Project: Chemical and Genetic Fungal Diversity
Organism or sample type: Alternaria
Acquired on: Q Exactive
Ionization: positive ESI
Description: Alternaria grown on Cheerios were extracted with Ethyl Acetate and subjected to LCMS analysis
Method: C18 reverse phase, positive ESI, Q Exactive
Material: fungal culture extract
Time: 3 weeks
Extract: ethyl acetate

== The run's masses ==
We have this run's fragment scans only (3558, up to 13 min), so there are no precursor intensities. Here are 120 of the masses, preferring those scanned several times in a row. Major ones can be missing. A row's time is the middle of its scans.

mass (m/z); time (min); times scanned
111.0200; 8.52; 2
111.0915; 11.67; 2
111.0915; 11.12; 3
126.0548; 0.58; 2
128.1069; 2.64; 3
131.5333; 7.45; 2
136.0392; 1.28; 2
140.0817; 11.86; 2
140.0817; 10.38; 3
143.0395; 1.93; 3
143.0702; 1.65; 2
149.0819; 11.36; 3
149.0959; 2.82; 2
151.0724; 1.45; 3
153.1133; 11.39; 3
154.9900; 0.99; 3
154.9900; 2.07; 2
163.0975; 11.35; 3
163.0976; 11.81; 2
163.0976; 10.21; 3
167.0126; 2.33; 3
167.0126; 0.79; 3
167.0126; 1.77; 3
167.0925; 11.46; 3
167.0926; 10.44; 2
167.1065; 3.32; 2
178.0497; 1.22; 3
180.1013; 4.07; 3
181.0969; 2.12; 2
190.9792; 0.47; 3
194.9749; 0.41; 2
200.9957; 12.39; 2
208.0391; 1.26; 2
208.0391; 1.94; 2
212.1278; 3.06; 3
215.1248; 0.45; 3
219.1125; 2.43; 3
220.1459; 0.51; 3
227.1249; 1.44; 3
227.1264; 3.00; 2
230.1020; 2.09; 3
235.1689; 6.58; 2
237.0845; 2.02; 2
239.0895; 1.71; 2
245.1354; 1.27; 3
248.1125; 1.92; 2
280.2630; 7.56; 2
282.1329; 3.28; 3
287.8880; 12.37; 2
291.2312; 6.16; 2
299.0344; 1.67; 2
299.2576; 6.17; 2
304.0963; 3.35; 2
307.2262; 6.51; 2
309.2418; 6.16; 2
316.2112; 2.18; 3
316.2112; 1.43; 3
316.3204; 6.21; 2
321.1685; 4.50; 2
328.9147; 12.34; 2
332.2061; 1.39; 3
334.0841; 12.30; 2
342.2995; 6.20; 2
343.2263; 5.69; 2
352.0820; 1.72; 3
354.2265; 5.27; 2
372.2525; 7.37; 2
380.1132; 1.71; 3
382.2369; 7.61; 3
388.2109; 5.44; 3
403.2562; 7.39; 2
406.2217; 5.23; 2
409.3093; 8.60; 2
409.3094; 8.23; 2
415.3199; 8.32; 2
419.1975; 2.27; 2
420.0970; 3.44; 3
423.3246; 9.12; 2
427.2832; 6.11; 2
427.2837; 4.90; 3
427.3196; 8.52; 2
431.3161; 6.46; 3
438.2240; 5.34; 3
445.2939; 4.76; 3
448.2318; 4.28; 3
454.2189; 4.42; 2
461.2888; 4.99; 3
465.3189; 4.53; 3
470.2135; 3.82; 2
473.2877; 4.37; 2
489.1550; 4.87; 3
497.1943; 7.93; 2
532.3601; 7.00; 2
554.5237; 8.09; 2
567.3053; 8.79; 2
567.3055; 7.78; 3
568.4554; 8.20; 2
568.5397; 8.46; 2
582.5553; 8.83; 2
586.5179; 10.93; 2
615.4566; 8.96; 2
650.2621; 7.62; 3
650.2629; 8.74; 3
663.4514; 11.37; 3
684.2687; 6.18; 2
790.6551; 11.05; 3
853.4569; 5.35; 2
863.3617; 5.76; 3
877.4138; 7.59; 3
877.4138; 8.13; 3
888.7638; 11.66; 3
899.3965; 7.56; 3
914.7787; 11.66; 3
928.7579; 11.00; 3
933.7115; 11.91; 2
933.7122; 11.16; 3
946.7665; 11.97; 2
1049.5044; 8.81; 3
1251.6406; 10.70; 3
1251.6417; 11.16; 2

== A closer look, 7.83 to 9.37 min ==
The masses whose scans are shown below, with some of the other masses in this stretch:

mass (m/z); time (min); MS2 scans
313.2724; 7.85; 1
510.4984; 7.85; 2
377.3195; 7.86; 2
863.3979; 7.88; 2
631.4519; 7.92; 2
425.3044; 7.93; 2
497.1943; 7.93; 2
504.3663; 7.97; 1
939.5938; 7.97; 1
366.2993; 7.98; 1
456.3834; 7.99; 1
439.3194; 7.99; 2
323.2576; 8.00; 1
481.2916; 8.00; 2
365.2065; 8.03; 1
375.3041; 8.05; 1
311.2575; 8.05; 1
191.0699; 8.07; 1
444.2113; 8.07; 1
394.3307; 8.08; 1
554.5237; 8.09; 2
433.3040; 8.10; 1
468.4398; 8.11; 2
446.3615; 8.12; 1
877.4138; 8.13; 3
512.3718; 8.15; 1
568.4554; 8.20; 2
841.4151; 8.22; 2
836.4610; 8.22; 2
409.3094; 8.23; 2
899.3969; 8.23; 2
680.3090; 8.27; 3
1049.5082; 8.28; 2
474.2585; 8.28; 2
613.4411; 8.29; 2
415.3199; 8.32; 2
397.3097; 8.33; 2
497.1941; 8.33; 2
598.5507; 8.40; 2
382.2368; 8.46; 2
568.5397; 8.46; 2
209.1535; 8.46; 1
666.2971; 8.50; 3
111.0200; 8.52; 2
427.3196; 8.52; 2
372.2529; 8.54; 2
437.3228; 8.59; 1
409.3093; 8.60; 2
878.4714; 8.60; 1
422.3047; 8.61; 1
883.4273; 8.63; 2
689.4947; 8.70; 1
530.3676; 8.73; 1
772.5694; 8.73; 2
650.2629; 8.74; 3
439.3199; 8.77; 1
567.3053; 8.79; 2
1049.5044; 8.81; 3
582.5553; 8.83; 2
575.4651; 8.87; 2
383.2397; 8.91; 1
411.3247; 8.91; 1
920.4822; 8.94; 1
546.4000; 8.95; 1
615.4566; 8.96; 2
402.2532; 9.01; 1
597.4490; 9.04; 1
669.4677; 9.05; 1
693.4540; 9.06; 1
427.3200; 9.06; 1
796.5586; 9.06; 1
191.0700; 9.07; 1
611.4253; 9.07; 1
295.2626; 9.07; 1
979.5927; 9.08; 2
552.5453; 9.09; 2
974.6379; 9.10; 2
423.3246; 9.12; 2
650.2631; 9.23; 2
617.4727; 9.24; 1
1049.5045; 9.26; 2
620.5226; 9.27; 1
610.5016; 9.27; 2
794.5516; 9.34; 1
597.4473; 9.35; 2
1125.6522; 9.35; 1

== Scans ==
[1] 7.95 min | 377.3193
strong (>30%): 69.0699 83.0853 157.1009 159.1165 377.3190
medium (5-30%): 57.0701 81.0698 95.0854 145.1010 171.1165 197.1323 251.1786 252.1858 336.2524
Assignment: C28H41+; most likely C28H44O2 as [M+H-2H2O]+. No structure assigned. Likely class: Steroids and steroid derivatives.
Structure candidates for C28H44O2 [M+H-2H2O]+, most likely first: 5,6-Epoxyergosterol, CC(C)C(C)C=CC(C)C1CCC2C3=CC4OC45CC(O)CCC5(C)C3CCC21C 0.20; CC(C)C(C)C=CC(C)C1CCC2C3=CCC4(O)CC(O)CCC4(C)C3=CCC21C (in silico) 0.04; CC(C)C(C)C=CC(C)C1CCC2C3=CC(O)C4=CC(O)CCC4(C)C3CCC21C (in silico) 0.04; other 0.72
Assigned peaks: 377.3190: C28H41+ (precursor); 251.1786: C19H23+; 197.1323: C15H17+; 171.1165: C13H15+; 159.1165: C12H15+; 157.1009: C12H13+; 145.1010: C11H13+; 95.0854: C7H11+; 83.0853: C6H11+; 81.0698: C6H9+; 69.0699: C5H9+; 57.0701: C4H9+

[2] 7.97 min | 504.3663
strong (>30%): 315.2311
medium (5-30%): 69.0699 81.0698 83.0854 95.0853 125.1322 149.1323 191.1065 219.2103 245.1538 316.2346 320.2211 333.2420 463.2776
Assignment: C30H50NO5+; most likely C30H46O5 as [M+NH4]+. No structure assigned.
Assigned peaks: 333.2420: C21H33O3+; 320.2211: C19H30NO3+; 315.2311: C21H31O2+; 245.1538: C16H21O2+; 219.2103: C16H27+; 191.1065: C12H15O2+; 149.1323: C11H17+; 125.1322: C9H17+; 95.0853: C7H11+; 83.0854: C6H11+; 81.0698: C6H9+; 69.0699: C5H9+

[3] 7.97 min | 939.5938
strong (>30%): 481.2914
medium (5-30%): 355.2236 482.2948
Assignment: C56H84NaO10+; most likely C28H42O5 as [2M+Na]+. No structure assigned. Likely class: Prenol lipids. This ion alone may not settle the call.
Assigned peaks: 481.2914: C28H42NaO5+; 355.2236: C21H32NaO3+

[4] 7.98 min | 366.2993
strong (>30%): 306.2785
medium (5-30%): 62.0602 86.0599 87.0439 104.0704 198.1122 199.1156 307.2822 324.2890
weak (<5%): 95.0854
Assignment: C22H40NO3+; most likely C22H39NO3 as [M+H]+. No structure assigned. Likely class: Fatty Acyls.
Structure candidates for C22H39NO3 [M+H]+, most likely first: CCCCCC=CCC=CCCCCCCCC(=O)NCCOC(C)=O (in silico) 0.22; other 0.78
Assigned peaks: 324.2890: C20H38NO2+; 306.2785: C20H36NO+; 198.1122: C10H16NO3+; 104.0704: C4H10NO2+; 95.0854: C7H11+; 87.0439: C4H7O2+; 86.0599: C4H8NO+; 62.0602: C2H8NO+

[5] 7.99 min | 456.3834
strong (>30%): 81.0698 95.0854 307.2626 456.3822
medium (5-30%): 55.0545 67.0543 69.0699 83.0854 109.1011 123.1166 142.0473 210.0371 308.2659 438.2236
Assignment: Best ion formula, uncertain: C30H50NO2+.
Assigned peaks: 456.3822: C30H50NO2+ (precursor); 307.2626: C20H35O2+; 123.1166: C9H15+; 109.1011: C8H13+; 95.0854: C7H11+; 83.0854: C6H11+; 81.0698: C6H9+; 69.0699: C5H9+; 67.0543: C5H7+; 55.0545: C4H7+

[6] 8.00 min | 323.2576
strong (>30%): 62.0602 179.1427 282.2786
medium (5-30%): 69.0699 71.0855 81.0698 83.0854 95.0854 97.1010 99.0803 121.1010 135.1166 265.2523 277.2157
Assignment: C20H35O3+; most likely C20H34O3 as [M+H]+. No structure assigned.
Assigned peaks: 277.2157: C18H29O2+; 265.2523: C18H33O+; 179.1427: C12H19O+; 135.1166: C10H15+; 121.1010: C9H13+; 99.0803: C6H11O+; 97.1010: C7H13+; 95.0854: C7H11+; 83.0854: C6H11+; 81.0698: C6H9+; 71.0855: C5H11+; 69.0699: C5H9+

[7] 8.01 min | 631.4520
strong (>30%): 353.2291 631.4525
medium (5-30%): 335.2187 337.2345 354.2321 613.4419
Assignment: Best ion formula, uncertain: C36H64NaO7+. This scan alone may not settle the call.
Assigned peaks: 631.4525: C36H64NaO7+ (precursor); 613.4419: C36H62NaO6+; 353.2291: C18H34NaO5+; 337.2345: C18H34NaO4+; 335.2187: C18H32NaO4+

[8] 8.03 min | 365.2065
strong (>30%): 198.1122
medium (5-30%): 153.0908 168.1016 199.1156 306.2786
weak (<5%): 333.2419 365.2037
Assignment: Formula candidates: C19H29N2O5+ 0.33.

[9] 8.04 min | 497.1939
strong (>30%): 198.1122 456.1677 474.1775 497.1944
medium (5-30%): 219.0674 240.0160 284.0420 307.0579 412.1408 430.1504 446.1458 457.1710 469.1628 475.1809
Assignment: Mass differences fit C2H4 to 469.1628.

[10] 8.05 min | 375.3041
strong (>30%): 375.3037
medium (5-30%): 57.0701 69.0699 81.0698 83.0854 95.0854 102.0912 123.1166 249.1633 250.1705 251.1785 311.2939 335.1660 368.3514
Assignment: Fragments with one fitting formula: 123.1166 C9H15+, 102.0912 C5H12NO+, 95.0854 C7H11+, 83.0854 C6H11+, 81.0698 C6H9+, 69.0699 C5H9+, 57.0701 C4H9+.

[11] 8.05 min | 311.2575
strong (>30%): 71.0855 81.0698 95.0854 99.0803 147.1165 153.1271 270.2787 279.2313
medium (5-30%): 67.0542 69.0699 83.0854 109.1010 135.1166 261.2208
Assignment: A weak lead: FA 18:2;O methyl ester, C19H34O3, [M+H]+.
Assigned peaks: 279.2313: C18H31O2+; 261.2208: C18H29O+; 153.1271: C10H17O+; 147.1165: C11H15+; 135.1166: C10H15+; 109.1010: C8H13+; 99.0803: C6H11O+; 95.0854: C7H11+; 83.0854: C6H11+; 81.0698: C6H9+; 71.0855: C5H11+; 69.0699: C5H9+; 67.0542: C5H7+

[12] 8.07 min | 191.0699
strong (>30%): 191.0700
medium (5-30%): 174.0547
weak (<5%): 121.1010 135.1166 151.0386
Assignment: Probably not a sample metabolite as such: calcium adduct ion, CaC5H15N2O3+.

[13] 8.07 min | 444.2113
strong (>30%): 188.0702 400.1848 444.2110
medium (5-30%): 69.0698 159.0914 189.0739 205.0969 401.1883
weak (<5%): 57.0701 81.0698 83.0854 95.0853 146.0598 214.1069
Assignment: Fragments with one fitting formula: 159.0914 C10H11N2+, 95.0853 C7H11+, 83.0854 C6H11+, 81.0698 C6H9+, 69.0698 C5H9+, 57.0701 C4H9+. Possible markers: 159.0914 (tryptophan immonium).

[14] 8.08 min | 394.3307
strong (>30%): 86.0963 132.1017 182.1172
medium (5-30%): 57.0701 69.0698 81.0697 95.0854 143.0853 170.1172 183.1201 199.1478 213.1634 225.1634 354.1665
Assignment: C24H44NO3+; most likely C24H43NO3 as [M+H]+. No structure assigned. Likely class: Carboxylic acids and derivatives.
Assigned peaks: 213.1634: C16H21+; 199.1478: C15H19+; 182.1172: C10H16NO2+; 170.1172: C9H16NO2+; 143.0853: C11H11+; 132.1017: C6H14NO2+; 95.0854: C7H11+; 86.0963: C5H12N+; 81.0697: C6H9+; 69.0698: C5H9+; 57.0701: C4H9+

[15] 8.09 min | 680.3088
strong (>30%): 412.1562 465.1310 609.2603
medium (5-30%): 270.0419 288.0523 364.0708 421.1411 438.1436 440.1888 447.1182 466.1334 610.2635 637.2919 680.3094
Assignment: Unknown.

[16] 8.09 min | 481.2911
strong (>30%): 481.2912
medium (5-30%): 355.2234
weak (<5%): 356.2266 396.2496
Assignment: Appears at about the same time as scan 3, and together they fit one molecule, C28H42O5, as [2M+Na]+ there and [M+Na]+ here. The ion is then C28H42NaO5+.
Assigned peaks: 481.2912: C28H42NaO5+ (precursor); 355.2234: C21H32NaO3+

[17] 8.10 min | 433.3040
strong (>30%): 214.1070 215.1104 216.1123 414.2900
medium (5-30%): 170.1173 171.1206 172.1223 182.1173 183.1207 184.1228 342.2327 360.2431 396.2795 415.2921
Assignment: Fragments with one fitting formula: 170.1173 C9H16NO2+.

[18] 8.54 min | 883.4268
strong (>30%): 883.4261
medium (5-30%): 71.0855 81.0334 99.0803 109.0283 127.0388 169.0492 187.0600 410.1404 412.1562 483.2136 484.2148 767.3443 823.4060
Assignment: C42H68NaO18+; most likely C42H68O18 as [M+Na]+. No structure assigned.
Assigned peaks: 883.4261: C42H68NaO18+ (precursor); 823.4060: C40H64NaO16+; 767.3443: C36H56NaO16+; 410.1404: C16H26O12+•; 187.0600: C8H11O5+; 169.0492: C8H9O4+; 127.0388: C6H7O3+; 109.0283: C6H5O2+; 99.0803: C6H11O+; 81.0334: C5H5O+; 71.0855: C5H11+

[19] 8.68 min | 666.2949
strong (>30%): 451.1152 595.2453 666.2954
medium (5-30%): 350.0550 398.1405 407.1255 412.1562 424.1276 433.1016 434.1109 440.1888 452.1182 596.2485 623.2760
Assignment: Unknown.

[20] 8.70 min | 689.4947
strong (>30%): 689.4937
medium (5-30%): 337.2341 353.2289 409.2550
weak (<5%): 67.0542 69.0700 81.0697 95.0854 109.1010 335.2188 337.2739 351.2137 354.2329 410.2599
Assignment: Best ion formula, uncertain: C39H70NaO8+. This spectrum alone may not be enough to confirm it.
Assigned peaks: 689.4937: C39H70NaO8+ (precursor); 409.2550: C21H38NaO6+; 353.2289: C18H34NaO5+; 351.2137: C18H32NaO5+; 337.2739: C21H37O3+; 337.2341: C18H34NaO4+; 335.2188: C18H32NaO4+; 109.1010: C8H13+; 95.0854: C7H11+; 81.0697: C6H9+; 69.0700: C5H9+; 67.0542: C5H7+

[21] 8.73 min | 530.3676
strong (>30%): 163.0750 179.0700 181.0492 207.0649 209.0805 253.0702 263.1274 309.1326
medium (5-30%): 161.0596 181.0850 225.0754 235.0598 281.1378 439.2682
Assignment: C28H52NO8+; most likely C28H48O8 as [M+NH4]+. No structure assigned.
Assigned peaks: 281.1378: C15H21O5+; 263.1274: C15H19O4+; 253.0702: C12H13O6+; 235.0598: C12H11O5+; 225.0754: C11H13O5+; 209.0805: C11H13O4+; 207.0649: C11H11O4+; 181.0850: C10H13O3+; 181.0492: C9H9O4+; 179.0700: C10H11O3+; 163.0750: C10H11O2+; 161.0596: C10H9O2+

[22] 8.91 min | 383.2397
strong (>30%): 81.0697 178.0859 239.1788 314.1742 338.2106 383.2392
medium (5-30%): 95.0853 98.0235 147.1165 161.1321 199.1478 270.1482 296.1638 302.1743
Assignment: Fragments with one fitting formula: 161.1321 C12H17+, 147.1165 C11H15+, 98.0235 C4H4NO2+, 95.0853 C7H11+, 81.0697 C6H9+.

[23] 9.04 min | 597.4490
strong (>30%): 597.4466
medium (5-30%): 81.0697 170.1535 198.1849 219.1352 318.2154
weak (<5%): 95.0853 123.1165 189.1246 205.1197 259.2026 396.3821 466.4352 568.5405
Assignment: C36H62NaO5+; most likely C36H62O5 as [M+Na]+. No structure assigned.
Structure candidates for C36H62O5 [M+Na]+, most likely first: CCCCCC=CCC=CCCCCCCCC(=O)OOOC(=O)CCCCCCCC=CCC=CCCCCC 0.11; other 0.89
Assigned peaks: 597.4466: C36H62NaO5+ (precursor); 259.2026: C16H28NaO+; 219.1352: C12H20NaO2+; 205.1197: C11H18NaO2+; 189.1246: C11H18NaO+; 123.1165: C9H15+; 95.0853: C7H11+; 81.0697: C6H9+

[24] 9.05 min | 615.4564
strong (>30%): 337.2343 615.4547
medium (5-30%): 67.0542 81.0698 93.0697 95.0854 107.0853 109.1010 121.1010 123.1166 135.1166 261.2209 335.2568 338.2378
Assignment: Fragments with one fitting formula: 135.1166 C10H15+, 123.1166 C9H15+, 121.1010 C9H13+, 109.1010 C8H13+, 107.0853 C8H11+, 95.0854 C7H11+, 93.0697 C7H9+, 81.0698 C6H9+, 67.0542 C5H7+.

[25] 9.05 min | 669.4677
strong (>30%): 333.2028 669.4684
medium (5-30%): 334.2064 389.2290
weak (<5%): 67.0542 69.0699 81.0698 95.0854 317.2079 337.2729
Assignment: Best ion formula, uncertain: C39H66NaO7+.
Assigned peaks: 669.4684: C39H66NaO7+ (precursor); 389.2290: C21H34NaO5+; 337.2729: C21H37O3+; 333.2028: C18H30NaO4+; 317.2079: C18H30NaO3+; 95.0854: C7H11+; 81.0698: C6H9+; 69.0699: C5H9+; 67.0542: C5H7+

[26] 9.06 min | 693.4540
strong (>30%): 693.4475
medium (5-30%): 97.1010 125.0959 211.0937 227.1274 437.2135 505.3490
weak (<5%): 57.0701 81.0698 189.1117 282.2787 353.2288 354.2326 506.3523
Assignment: Fragments with one fitting formula: 125.0959 C8H13O+, 97.1010 C7H13+, 81.0698 C6H9+, 57.0701 C4H9+.

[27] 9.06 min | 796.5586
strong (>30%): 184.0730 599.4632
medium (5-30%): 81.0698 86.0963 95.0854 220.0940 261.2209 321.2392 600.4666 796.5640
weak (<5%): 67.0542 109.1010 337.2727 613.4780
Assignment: Fragments with one fitting formula: 95.0854 C7H11+, 86.0963 C5H12N+, 81.0698 C6H9+.

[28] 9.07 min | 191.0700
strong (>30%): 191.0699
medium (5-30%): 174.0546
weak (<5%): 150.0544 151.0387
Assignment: Probably not a sample metabolite as such: calcium adduct ion, CaC5H15N2O3+. This scan alone may not settle the call.

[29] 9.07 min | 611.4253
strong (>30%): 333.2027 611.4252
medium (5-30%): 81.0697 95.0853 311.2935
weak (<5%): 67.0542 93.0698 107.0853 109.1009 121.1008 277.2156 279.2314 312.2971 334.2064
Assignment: Best ion formula, uncertain: C36H60NaO6+. This ion alone may not settle the call.
Assigned peaks: 611.4252: C36H60NaO6+ (precursor); 333.2027: C18H30NaO4+; 311.2935: C20H39O2+; 279.2314: C18H31O2+; 277.2156: C18H29O2+; 121.1008: C9H13+; 109.1009: C8H13+; 107.0853: C8H11+; 95.0853: C7H11+; 93.0698: C7H9+; 81.0697: C6H9+; 67.0542: C5H7+

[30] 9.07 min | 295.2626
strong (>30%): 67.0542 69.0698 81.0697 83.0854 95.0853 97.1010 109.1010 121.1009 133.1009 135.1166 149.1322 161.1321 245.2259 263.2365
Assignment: A weak lead: FA 18:1;O methyl ester, C19H36O3, [M+H-H2O]+.
Assigned peaks: 263.2365: C18H31O+; 245.2259: C18H29+; 161.1321: C12H17+; 149.1322: C11H17+; 135.1166: C10H15+; 133.1009: C10H13+; 121.1009: C9H13+; 109.1010: C8H13+; 97.1010: C7H13+; 95.0853: C7H11+; 83.0854: C6H11+; 81.0697: C6H9+; 69.0698: C5H9+; 67.0542: C5H7+

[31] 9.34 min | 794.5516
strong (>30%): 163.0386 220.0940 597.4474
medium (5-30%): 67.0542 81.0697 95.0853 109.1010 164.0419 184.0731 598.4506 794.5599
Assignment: Fragments with one fitting formula: 109.1010 C8H13+, 95.0853 C7H11+, 81.0697 C6H9+, 67.0542 C5H7+.

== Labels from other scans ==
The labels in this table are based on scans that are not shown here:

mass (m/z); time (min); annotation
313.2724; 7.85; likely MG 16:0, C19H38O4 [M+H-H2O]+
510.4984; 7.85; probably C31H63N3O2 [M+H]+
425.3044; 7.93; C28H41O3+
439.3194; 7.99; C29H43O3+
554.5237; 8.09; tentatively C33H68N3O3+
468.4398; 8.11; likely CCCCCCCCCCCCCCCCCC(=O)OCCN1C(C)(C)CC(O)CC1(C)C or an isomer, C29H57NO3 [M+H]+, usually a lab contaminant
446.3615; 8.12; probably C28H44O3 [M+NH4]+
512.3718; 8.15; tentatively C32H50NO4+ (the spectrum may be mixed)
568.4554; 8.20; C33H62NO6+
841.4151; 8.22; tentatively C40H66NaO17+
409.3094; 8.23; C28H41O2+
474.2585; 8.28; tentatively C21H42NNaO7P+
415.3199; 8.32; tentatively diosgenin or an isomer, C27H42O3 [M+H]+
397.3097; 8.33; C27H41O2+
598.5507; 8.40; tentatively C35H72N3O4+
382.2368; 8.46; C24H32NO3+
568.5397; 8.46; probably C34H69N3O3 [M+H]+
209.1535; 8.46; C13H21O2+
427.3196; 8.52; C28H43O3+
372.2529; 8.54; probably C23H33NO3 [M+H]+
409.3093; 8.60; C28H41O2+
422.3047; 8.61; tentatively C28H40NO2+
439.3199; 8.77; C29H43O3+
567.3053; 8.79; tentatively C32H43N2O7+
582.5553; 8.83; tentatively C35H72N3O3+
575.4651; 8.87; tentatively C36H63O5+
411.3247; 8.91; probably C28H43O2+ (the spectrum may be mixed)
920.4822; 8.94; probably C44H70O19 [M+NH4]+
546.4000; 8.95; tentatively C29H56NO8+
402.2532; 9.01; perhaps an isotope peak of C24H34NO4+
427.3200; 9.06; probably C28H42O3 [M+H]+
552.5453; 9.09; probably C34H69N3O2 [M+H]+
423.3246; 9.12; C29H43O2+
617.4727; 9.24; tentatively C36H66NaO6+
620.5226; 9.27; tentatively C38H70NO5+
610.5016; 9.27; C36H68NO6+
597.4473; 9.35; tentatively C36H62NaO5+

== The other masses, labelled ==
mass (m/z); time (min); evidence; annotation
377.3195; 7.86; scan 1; probably C28H44O2 [M+H-2H2O]+
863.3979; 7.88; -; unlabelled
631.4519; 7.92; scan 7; tentatively C36H64NaO7+
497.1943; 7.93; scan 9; unlabelled
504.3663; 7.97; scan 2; probably C30H46O5 [M+NH4]+
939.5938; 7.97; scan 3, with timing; probably [2M+Na]+ of the molecule that gives 481.2916 (C28H42O5)
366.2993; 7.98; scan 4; probably C22H39NO3 [M+H]+
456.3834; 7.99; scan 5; tentatively C30H50NO2+
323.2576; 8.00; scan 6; probably C20H34O3 [M+H]+
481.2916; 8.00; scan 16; probably C28H42O5 [M+Na]+
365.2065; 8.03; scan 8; unlabelled
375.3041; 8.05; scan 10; unlabelled
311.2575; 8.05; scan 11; tentatively FA 18:2;O methyl ester, C19H34O3 [M+H]+
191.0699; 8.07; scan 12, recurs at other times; probably a calcium adduct ion (perhaps background, or a peak's tail)
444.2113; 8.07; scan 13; unlabelled
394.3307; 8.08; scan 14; probably C24H43NO3 [M+H]+
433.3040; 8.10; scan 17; unlabelled
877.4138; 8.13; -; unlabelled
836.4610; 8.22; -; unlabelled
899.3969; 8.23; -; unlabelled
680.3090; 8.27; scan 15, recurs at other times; unlabelled (perhaps background, or a peak's tail)
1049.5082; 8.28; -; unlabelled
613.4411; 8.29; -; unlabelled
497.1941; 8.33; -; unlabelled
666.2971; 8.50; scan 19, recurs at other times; unlabelled (perhaps background, or a peak's tail)
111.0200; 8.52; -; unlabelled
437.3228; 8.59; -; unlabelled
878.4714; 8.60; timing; probably [M+NH4]+ of the molecule that gives 883.4273 (C42H68O18)
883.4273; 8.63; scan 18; probably C42H68O18 [M+Na]+
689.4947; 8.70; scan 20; tentatively C39H70NaO8+
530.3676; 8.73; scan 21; probably C28H48O8 [M+NH4]+
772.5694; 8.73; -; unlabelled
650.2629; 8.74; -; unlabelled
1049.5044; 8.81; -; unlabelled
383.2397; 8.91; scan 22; unlabelled
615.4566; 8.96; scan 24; unlabelled
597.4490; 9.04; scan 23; probably C36H62O5 [M+Na]+
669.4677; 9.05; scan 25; tentatively C39H66NaO7+
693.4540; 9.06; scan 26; unlabelled
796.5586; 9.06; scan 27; unlabelled
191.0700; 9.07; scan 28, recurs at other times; probably a calcium adduct ion (perhaps background, or a peak's tail)
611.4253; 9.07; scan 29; tentatively C36H60NaO6+
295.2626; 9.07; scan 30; tentatively FA 18:1;O methyl ester, C19H36O3 [M+H-H2O]+
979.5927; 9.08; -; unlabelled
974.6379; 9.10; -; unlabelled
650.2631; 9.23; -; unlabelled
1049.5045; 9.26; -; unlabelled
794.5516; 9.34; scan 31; unlabelled
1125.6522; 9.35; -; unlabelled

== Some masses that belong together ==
- At 8.00 min, 2 masses probably come from one molecule, C28H42O5: 481.2916 [M+Na]+ and 939.5938 [2M+Na]+.
- At 8.63 min, 2 masses probably come from one molecule, C42H68O18: 883.4273 [M+Na]+ and 878.4714 [M+NH4]+.